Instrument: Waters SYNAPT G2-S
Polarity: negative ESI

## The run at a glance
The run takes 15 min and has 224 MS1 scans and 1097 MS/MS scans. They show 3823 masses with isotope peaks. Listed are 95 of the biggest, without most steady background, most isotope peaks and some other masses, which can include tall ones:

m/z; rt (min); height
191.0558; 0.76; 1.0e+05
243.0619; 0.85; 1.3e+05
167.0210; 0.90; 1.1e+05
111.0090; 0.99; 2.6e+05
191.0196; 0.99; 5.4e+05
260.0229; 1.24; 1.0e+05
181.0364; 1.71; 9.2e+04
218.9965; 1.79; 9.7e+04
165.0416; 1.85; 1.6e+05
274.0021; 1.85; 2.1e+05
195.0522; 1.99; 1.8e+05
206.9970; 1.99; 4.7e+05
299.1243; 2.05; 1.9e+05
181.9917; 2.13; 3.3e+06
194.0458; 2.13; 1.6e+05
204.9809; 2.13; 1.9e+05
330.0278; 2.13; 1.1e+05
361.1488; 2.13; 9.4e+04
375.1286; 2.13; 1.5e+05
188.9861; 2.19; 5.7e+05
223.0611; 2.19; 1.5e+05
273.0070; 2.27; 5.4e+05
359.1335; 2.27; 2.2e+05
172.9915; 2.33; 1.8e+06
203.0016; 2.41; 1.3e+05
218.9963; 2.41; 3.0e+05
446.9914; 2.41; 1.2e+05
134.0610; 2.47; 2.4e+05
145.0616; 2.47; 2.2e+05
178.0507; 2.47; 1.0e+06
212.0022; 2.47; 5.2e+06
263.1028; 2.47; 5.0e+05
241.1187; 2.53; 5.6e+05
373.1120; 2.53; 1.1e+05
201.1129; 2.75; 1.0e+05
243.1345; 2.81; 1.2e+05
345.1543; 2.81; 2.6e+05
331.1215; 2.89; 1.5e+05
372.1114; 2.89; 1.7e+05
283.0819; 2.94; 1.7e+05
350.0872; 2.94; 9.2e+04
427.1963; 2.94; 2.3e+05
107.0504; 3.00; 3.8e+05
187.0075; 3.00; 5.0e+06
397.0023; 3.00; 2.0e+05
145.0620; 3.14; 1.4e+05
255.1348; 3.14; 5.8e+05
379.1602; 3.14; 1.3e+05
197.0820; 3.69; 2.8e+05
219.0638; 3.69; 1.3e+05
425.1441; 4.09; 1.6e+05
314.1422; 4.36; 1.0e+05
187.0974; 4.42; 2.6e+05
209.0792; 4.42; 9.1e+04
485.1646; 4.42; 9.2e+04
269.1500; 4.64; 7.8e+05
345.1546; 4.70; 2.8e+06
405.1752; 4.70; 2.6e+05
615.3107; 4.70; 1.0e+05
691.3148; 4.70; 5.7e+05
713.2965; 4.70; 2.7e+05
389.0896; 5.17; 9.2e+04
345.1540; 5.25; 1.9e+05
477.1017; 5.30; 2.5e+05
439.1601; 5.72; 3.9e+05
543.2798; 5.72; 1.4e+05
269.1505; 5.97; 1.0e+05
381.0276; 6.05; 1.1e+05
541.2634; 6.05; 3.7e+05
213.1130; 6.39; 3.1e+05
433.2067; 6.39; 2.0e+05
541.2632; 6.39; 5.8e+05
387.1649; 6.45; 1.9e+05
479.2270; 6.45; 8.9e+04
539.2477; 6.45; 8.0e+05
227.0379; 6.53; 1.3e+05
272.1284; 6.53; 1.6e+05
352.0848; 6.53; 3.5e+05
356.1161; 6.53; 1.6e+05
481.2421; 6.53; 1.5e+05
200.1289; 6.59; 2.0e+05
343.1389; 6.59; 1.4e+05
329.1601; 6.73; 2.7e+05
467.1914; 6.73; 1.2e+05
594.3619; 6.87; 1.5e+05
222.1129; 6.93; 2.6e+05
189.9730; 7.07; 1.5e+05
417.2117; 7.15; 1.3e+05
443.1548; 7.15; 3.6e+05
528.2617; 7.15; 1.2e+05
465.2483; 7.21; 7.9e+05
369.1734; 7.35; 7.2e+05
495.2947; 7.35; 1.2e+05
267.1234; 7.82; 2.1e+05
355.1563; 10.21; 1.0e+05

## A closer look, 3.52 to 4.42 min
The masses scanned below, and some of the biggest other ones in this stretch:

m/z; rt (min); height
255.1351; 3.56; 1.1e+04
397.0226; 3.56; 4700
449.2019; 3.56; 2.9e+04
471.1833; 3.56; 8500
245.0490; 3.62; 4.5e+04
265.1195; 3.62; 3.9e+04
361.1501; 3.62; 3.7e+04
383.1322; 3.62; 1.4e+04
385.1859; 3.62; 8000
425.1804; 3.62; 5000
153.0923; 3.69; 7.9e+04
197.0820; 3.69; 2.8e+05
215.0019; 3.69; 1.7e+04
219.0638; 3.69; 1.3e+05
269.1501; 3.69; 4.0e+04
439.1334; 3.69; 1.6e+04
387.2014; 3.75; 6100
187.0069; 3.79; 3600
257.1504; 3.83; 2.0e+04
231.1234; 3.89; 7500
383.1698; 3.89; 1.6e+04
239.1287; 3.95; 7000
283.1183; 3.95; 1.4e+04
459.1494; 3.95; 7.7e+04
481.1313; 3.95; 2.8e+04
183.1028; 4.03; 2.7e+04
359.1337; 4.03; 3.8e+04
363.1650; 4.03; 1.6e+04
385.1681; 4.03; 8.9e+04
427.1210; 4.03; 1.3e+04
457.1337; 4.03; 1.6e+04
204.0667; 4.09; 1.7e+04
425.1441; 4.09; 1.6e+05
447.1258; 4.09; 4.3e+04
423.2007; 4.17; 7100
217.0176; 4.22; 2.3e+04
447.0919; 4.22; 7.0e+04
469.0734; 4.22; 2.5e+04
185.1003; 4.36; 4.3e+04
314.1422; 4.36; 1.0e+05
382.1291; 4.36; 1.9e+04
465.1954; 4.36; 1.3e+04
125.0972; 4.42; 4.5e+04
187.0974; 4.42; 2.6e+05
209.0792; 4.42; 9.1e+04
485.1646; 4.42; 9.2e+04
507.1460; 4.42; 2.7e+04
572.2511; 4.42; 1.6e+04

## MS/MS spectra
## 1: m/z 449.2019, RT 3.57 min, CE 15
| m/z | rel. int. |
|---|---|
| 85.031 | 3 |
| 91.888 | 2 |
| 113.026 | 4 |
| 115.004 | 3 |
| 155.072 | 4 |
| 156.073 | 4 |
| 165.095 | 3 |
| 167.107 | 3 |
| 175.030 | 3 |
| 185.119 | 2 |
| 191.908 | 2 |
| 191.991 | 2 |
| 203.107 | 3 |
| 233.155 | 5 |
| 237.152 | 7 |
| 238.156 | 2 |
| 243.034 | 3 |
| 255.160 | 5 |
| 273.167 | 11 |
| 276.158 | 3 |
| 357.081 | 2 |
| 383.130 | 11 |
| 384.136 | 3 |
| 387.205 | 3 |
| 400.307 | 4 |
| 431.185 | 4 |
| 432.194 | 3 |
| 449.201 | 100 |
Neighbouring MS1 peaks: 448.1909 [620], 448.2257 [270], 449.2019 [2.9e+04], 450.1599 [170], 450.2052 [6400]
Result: Ion formula probably C20H33O11-.

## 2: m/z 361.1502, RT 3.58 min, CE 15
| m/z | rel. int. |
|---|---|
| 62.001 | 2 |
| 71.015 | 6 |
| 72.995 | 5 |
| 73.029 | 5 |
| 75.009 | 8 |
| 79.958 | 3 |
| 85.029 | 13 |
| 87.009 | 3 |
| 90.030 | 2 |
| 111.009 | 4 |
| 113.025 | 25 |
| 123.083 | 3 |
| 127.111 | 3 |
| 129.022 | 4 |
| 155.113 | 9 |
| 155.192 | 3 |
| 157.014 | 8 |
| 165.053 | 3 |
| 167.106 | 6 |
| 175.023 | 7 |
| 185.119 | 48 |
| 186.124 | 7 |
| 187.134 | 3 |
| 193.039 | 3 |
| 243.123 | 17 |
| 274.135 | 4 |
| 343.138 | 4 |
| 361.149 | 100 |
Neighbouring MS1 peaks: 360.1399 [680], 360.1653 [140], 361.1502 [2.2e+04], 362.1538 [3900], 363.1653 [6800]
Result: Likely formula C16H26O9 ([M-H]-, ion C16H25O9-).

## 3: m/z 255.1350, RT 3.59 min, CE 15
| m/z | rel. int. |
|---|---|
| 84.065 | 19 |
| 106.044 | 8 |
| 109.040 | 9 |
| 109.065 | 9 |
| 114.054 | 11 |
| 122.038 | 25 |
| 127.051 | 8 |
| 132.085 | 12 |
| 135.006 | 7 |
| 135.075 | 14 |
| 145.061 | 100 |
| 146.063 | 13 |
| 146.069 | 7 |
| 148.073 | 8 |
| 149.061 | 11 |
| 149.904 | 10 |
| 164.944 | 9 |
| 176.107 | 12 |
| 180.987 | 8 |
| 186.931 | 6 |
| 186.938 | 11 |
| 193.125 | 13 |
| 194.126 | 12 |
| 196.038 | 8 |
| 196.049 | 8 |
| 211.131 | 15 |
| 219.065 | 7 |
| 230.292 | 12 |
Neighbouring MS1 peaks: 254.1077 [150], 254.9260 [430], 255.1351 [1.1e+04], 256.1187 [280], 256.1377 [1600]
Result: Ion formula probably C12H19N2O4-. This spectrum alone may not be enough to confirm it.
Structure candidates for C12H20N2O4 [M-H]-, most likely first:
5-amino-2-(hept-2-enoylamino)-5-oxopentanoic acid, CCCCC=CC(=O)NC(CCC(N)=O)C(=O)O (in silico) 0.08
N(2)-[(2E)-3-methylhex-2-enoyl]-glutamine, CCCC(C)=CC(=O)NC(CCC(N)=O)C(=O)O 0.05
something else 0.87

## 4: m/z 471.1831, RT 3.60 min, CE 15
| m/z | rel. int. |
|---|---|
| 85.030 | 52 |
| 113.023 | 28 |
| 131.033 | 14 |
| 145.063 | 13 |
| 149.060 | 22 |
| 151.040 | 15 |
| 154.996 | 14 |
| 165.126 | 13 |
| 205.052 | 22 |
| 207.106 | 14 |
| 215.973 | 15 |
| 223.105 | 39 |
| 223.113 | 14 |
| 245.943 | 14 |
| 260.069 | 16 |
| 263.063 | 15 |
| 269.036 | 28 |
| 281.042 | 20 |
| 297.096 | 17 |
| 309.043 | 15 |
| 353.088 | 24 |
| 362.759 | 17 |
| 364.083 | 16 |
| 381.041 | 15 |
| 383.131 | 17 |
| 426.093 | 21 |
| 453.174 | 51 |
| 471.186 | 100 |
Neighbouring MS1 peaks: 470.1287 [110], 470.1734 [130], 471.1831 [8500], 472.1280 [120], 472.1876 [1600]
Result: Neutral losses: H2O to 453.174. Formula: undetermined. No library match.

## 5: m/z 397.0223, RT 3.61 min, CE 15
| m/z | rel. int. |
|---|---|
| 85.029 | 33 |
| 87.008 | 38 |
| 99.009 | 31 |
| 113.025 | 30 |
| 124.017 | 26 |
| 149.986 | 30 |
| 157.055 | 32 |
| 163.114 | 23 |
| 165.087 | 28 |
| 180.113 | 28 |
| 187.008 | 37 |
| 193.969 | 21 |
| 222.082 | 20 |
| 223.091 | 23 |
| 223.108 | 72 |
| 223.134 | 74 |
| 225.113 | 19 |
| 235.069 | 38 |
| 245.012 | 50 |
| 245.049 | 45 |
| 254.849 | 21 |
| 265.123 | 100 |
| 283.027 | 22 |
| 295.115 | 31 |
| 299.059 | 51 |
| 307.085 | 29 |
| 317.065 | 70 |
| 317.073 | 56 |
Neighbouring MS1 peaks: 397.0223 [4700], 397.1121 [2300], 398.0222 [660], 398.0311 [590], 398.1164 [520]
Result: Neutral losses: SO3 to 317.065. Formula: undetermined. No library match.

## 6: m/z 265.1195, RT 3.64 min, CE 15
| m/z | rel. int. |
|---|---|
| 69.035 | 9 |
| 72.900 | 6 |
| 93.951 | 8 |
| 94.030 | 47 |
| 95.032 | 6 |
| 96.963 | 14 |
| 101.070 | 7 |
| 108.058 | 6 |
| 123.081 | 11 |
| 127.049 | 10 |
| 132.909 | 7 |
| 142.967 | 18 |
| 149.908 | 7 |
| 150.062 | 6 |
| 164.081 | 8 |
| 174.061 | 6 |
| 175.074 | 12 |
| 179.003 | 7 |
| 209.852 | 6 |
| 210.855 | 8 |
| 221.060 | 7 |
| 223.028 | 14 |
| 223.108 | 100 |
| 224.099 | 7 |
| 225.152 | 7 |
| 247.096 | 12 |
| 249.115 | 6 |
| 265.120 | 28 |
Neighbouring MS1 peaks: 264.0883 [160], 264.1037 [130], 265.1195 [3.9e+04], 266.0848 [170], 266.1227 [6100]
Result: Neutral losses: C2H2O to 223.108. Likely formula C13H18N2O4 ([M-H]-, ion C13H17N2O4-). This scan alone may not settle the call.
Structure candidates for C13H18N2O4 [M-H]-, most likely first:
CC(=O)NC(CCCCn1cccc1C=O)C(=O)O (in silico) 0.17
CC(=O)NC(CCCCn1ccccc1=O)C(=O)O (in silico) 0.03
something else 0.80

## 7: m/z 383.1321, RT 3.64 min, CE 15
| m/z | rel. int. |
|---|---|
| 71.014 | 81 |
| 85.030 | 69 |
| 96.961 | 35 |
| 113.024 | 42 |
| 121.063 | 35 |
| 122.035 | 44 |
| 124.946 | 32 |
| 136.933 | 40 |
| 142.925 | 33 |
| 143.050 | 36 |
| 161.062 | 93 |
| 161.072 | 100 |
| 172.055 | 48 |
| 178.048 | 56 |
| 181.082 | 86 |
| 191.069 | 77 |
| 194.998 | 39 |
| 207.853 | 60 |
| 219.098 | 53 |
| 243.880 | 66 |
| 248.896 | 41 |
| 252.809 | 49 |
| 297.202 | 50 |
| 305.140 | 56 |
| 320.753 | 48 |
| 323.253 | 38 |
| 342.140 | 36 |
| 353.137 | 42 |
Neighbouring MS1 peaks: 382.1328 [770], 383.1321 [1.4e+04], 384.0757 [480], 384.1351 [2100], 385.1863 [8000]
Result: Elutes with scan 2, and the two masses fit one molecule, C16H26O9, as [M-H]- there and [M+Na-2H]- here. So this ion is probably C16H24NaO9-.

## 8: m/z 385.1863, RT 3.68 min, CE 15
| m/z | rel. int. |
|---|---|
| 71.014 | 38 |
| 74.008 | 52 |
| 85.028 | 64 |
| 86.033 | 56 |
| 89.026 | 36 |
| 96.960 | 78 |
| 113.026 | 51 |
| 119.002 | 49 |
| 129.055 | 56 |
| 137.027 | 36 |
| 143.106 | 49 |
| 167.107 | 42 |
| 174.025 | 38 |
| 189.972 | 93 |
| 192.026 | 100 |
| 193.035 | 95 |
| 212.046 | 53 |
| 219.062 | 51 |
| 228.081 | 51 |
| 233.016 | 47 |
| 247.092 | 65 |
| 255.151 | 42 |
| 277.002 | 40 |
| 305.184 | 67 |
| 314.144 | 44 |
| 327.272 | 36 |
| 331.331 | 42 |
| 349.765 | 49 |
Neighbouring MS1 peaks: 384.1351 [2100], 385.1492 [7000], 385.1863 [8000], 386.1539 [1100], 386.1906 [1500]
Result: Ion formula probably C19H29O8-. This scan alone may not settle the call. The spectrum may be mixed.

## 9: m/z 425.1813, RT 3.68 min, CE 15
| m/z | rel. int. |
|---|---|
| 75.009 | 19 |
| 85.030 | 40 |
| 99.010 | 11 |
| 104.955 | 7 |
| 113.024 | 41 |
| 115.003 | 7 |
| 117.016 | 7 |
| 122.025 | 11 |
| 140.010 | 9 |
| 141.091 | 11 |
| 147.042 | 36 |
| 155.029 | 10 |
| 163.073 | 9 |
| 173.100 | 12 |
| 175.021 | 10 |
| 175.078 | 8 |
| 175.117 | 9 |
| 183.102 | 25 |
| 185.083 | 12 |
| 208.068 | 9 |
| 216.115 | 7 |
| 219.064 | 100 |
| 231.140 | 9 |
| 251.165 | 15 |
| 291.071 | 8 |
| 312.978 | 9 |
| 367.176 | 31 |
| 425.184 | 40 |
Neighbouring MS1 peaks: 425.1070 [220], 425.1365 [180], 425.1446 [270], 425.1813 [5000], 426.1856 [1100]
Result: Ion formula probably C21H29O9-.

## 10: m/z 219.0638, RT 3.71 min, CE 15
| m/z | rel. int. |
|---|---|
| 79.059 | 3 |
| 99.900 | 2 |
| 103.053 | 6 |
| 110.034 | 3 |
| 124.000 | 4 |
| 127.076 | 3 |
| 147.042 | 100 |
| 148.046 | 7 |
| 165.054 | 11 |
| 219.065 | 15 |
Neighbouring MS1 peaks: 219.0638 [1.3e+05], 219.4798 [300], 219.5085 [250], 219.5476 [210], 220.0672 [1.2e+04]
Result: Likely formula C10H14O4 ([M+Na-2H]-, ion C10H12NaO4-). Another ion of the same compound would help confirm this.

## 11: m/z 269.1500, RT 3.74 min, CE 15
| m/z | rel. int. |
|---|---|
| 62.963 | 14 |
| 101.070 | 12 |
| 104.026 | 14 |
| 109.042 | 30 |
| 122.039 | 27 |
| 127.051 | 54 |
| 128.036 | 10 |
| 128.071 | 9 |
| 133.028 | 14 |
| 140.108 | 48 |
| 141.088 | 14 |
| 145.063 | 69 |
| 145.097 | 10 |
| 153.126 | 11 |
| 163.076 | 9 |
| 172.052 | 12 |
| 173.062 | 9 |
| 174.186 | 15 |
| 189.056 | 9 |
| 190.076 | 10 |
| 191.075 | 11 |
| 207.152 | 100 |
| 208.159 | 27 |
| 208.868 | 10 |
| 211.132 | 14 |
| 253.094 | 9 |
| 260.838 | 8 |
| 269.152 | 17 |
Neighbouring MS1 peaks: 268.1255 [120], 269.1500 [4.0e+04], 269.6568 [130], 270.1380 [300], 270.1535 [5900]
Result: Neutral losses: C5H7NO3 to 140.108. Likely formula C13H22N2O4 ([M-H]-, ion C13H21N2O4-). Class: Carboxylic acids and derivatives. This scan alone may not settle the call.

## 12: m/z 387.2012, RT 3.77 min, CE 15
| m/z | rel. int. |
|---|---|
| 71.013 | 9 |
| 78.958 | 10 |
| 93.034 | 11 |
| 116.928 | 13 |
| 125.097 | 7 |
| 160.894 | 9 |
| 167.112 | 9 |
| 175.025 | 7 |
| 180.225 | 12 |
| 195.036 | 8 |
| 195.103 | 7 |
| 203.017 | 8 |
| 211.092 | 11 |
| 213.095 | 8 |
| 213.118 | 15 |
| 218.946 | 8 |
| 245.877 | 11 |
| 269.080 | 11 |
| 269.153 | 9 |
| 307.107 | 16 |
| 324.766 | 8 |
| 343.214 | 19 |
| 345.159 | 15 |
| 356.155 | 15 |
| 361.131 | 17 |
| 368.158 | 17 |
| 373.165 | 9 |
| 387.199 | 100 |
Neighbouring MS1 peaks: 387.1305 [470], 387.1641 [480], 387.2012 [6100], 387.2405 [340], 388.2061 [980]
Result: Neutral losses: CO2 to 343.214. Ion formula probably C19H31O8-. This scan alone may not settle the call.

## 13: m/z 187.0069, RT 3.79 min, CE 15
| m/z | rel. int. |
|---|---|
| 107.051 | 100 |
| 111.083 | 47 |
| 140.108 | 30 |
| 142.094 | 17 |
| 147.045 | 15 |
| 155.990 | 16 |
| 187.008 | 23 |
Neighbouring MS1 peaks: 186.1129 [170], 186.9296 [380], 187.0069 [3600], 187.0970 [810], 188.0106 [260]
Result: Neutral losses: SO3 to 107.051. Likely formula C7H8O4S ([M-H]-, ion C7H7O4S-).
Structure candidates for C7H8O4S [M-H]-, most likely first:
p-Cresol sulfate, Cc1ccc(OS(=O)(=O)O)cc1 0.45
o-cresol sulfate, Cc1ccccc1OS(=O)(=O)O 0.06
something else 0.49

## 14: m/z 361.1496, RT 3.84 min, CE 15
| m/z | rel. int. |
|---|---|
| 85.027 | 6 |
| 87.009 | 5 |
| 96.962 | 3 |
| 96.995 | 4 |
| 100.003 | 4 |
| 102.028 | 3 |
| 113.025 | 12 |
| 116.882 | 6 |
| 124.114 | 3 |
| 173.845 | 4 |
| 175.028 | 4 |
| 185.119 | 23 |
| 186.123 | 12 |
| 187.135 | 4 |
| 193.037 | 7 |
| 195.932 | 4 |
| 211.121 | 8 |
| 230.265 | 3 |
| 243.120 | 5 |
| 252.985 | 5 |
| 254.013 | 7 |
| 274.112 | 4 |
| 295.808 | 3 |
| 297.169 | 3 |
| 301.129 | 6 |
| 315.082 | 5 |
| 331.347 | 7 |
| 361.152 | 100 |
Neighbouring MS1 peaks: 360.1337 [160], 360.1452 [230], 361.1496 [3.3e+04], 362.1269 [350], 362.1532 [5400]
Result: Neutral losses: C2H4O2 to 301.129, C6H8O6 to 185.119. Ion formula probably C16H25O9-.

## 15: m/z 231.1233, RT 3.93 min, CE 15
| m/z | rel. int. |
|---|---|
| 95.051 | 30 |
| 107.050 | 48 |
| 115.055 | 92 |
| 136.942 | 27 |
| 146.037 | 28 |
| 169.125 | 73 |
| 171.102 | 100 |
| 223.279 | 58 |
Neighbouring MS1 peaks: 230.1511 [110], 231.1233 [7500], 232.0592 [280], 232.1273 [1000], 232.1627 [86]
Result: Neutral losses: C2H4O2 to 171.102. Ion formula probably C11H19O5-.

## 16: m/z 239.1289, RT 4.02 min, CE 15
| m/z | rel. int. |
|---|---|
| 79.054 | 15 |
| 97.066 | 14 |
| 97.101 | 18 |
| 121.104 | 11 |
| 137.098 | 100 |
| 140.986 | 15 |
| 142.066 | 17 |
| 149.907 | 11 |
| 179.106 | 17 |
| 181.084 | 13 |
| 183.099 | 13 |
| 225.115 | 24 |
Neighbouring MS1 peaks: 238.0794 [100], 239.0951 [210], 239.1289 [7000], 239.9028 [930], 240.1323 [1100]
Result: Fragments: 225.115 C12H17O4-, 137.098 C9H13O-. Ion formula probably C13H19O4-.

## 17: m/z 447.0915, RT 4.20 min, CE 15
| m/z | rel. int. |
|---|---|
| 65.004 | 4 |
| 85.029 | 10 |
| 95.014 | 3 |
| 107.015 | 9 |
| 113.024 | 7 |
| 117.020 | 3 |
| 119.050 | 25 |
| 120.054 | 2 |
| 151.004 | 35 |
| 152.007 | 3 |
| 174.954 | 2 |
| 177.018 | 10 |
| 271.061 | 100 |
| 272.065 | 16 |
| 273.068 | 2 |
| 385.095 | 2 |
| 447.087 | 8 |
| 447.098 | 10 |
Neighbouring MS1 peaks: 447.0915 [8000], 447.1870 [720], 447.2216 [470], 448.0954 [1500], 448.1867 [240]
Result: Assigned ions: 271.061 C15H11O5-, 119.050 C8H7O-, 65.004 C4HO-. Level 3: related to the [M-H]- ion of naringenin-7-O-glucoside, O=C1CC(c2ccc(O)cc2)Oc2cc(OC3OC(CO)C(O)C(O)C3O)cc(O)c21, with +O -H2 (+13.9793 Da). Formula C21H20O11, [M-H]-. The link is tentative.

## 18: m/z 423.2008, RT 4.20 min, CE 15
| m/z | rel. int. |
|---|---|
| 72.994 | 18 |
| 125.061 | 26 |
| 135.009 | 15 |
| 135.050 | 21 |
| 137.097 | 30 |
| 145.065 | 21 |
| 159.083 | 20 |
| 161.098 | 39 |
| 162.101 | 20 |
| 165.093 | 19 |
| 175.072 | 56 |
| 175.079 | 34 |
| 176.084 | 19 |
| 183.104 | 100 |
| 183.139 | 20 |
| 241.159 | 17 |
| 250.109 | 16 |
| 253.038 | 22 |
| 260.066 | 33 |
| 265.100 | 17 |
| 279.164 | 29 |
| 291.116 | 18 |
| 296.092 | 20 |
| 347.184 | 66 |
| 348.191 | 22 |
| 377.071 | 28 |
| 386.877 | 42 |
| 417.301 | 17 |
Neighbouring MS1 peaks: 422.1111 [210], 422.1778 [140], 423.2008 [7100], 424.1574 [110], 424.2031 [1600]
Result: Fragment formulas: 347.184 C20H27O5-, 183.104 C10H15O3-, 161.098 C11H13O-, 145.065 C10H9O-, 137.097 C9H13O-, 125.061 C7H9O2-. Tentatively 6-beta-Hydroxycortisol, CC12CCC(=O)C=C1C(O)CC1C2C(O)CC2(C)C1CCC2(O)C(=O)CO (C21H30O6, [M+HCOO]-).
Structure candidates for C21H30O6 [M+HCOO]-, most likely first:
6-beta-Hydroxycortisol, CC12CCC(=O)C=C1C(O)CC1C2C(O)CC2(C)C1CCC2(O)C(=O)CO 0.62
CC12CC(O)C(=O)C=C1CCC1C2C(O)CC2(C)C1CCC2(O)C(=O)CO 0.05
something else 0.33

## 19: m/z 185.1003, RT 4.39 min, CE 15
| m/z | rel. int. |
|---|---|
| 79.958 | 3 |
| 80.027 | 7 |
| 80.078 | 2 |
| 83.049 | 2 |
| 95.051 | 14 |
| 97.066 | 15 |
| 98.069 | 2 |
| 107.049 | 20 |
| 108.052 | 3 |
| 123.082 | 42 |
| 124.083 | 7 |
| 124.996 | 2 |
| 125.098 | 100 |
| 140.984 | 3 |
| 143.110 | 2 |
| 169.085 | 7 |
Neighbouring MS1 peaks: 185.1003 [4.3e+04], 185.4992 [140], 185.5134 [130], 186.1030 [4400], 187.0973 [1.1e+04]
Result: Fragment formulas: 125.098 C8H13O-, 123.082 C8H11O-, 97.066 C6H9O-. Ion formula probably C10H17OS-.

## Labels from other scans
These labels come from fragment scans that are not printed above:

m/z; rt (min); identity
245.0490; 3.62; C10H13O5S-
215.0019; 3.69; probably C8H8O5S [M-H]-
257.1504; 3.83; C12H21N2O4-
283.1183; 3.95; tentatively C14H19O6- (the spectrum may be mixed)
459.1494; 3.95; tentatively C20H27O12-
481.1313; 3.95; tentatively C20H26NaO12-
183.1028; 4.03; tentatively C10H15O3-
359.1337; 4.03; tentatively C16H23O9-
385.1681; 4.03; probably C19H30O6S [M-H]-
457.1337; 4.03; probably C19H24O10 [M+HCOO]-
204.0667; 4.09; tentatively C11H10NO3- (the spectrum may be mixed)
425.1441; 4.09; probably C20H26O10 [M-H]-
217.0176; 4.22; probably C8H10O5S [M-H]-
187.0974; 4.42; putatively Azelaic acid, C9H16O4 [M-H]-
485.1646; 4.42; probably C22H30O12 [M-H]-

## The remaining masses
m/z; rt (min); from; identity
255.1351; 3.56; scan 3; tentatively C12H19N2O4-
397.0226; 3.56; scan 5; unlabelled
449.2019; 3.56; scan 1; tentatively C20H33O11-
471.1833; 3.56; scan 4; unlabelled
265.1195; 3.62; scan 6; probably C13H18N2O4 [M-H]-
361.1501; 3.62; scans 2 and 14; probably C16H26O9 [M-H]-
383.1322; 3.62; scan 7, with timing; probably [M+Na-2H]- of the molecule that gives 361.1501 (C16H26O9)
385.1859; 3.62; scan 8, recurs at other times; tentatively C19H29O8- (the spectrum may be mixed) (perhaps background, or a peak's tail)
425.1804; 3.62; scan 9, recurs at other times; tentatively C21H29O9- (perhaps background, or a peak's tail)
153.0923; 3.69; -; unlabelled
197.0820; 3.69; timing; probably [M-H]- of the molecule that gives 219.0638 (C10H14O4)
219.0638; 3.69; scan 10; probably C10H14O4 [M+Na-2H]-
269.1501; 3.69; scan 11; probably C13H22N2O4 [M-H]-
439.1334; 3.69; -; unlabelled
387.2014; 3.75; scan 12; tentatively C19H31O8-
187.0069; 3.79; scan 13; probably C7H8O4S [M-H]-
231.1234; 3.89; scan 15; tentatively C11H19O5-
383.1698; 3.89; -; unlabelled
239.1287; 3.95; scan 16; tentatively C13H19O4-
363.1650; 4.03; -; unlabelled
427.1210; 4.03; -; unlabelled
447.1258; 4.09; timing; probably [M+Na-2H]- of the molecule that gives 425.1441 (C20H26O10)
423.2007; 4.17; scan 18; tentatively 6-beta-Hydroxycortisol, C21H30O6 [M+HCOO]-
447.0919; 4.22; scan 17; probably C21H20O11 [M-H]-
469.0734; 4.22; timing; probably [M+Na-2H]- of the molecule that gives 447.0919 (C21H20O11)
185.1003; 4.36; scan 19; tentatively C10H17OS-
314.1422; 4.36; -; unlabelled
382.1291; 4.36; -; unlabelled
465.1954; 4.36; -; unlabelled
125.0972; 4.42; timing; probably an in-source fragment of the molecule that gives 185.1003 (tentatively C10H17OS-)
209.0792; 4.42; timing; probably [M+Na-2H]- of the molecule that gives 187.0974 (putatively Azelaic acid)
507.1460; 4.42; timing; probably [M+Na-2H]- of the molecule that gives 485.1646 (C22H30O12)
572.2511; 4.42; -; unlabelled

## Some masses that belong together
- At 3.62 min, 2 masses probably come from one molecule, C16H26O9: 361.1501 [M-H]- and 383.1322 [M+Na-2H]-.
- At 3.69 min, 2 masses probably come from one molecule, C10H14O4: 219.0638 [M+Na-2H]- and 197.0820 [M-H]-.
- At 4.09 min, 2 masses probably come from one molecule, C20H26O10: 425.1441 [M-H]- and 447.1258 [M+Na-2H]-.
- At 4.22 min, 2 masses probably come from one molecule, C21H20O11: 447.0919 [M-H]- and 469.0734 [M+Na-2H]-.
- At 4.42 min, 2 masses probably come from one molecule, putatively Azelaic acid (C9H16O4): 187.0974 [M-H]- and 209.0792 [M+Na-2H]-.
- At 4.42 min, 2 masses probably come from one molecule, C22H30O12: 485.1646 [M-H]- and 507.1460 [M+Na-2H]-.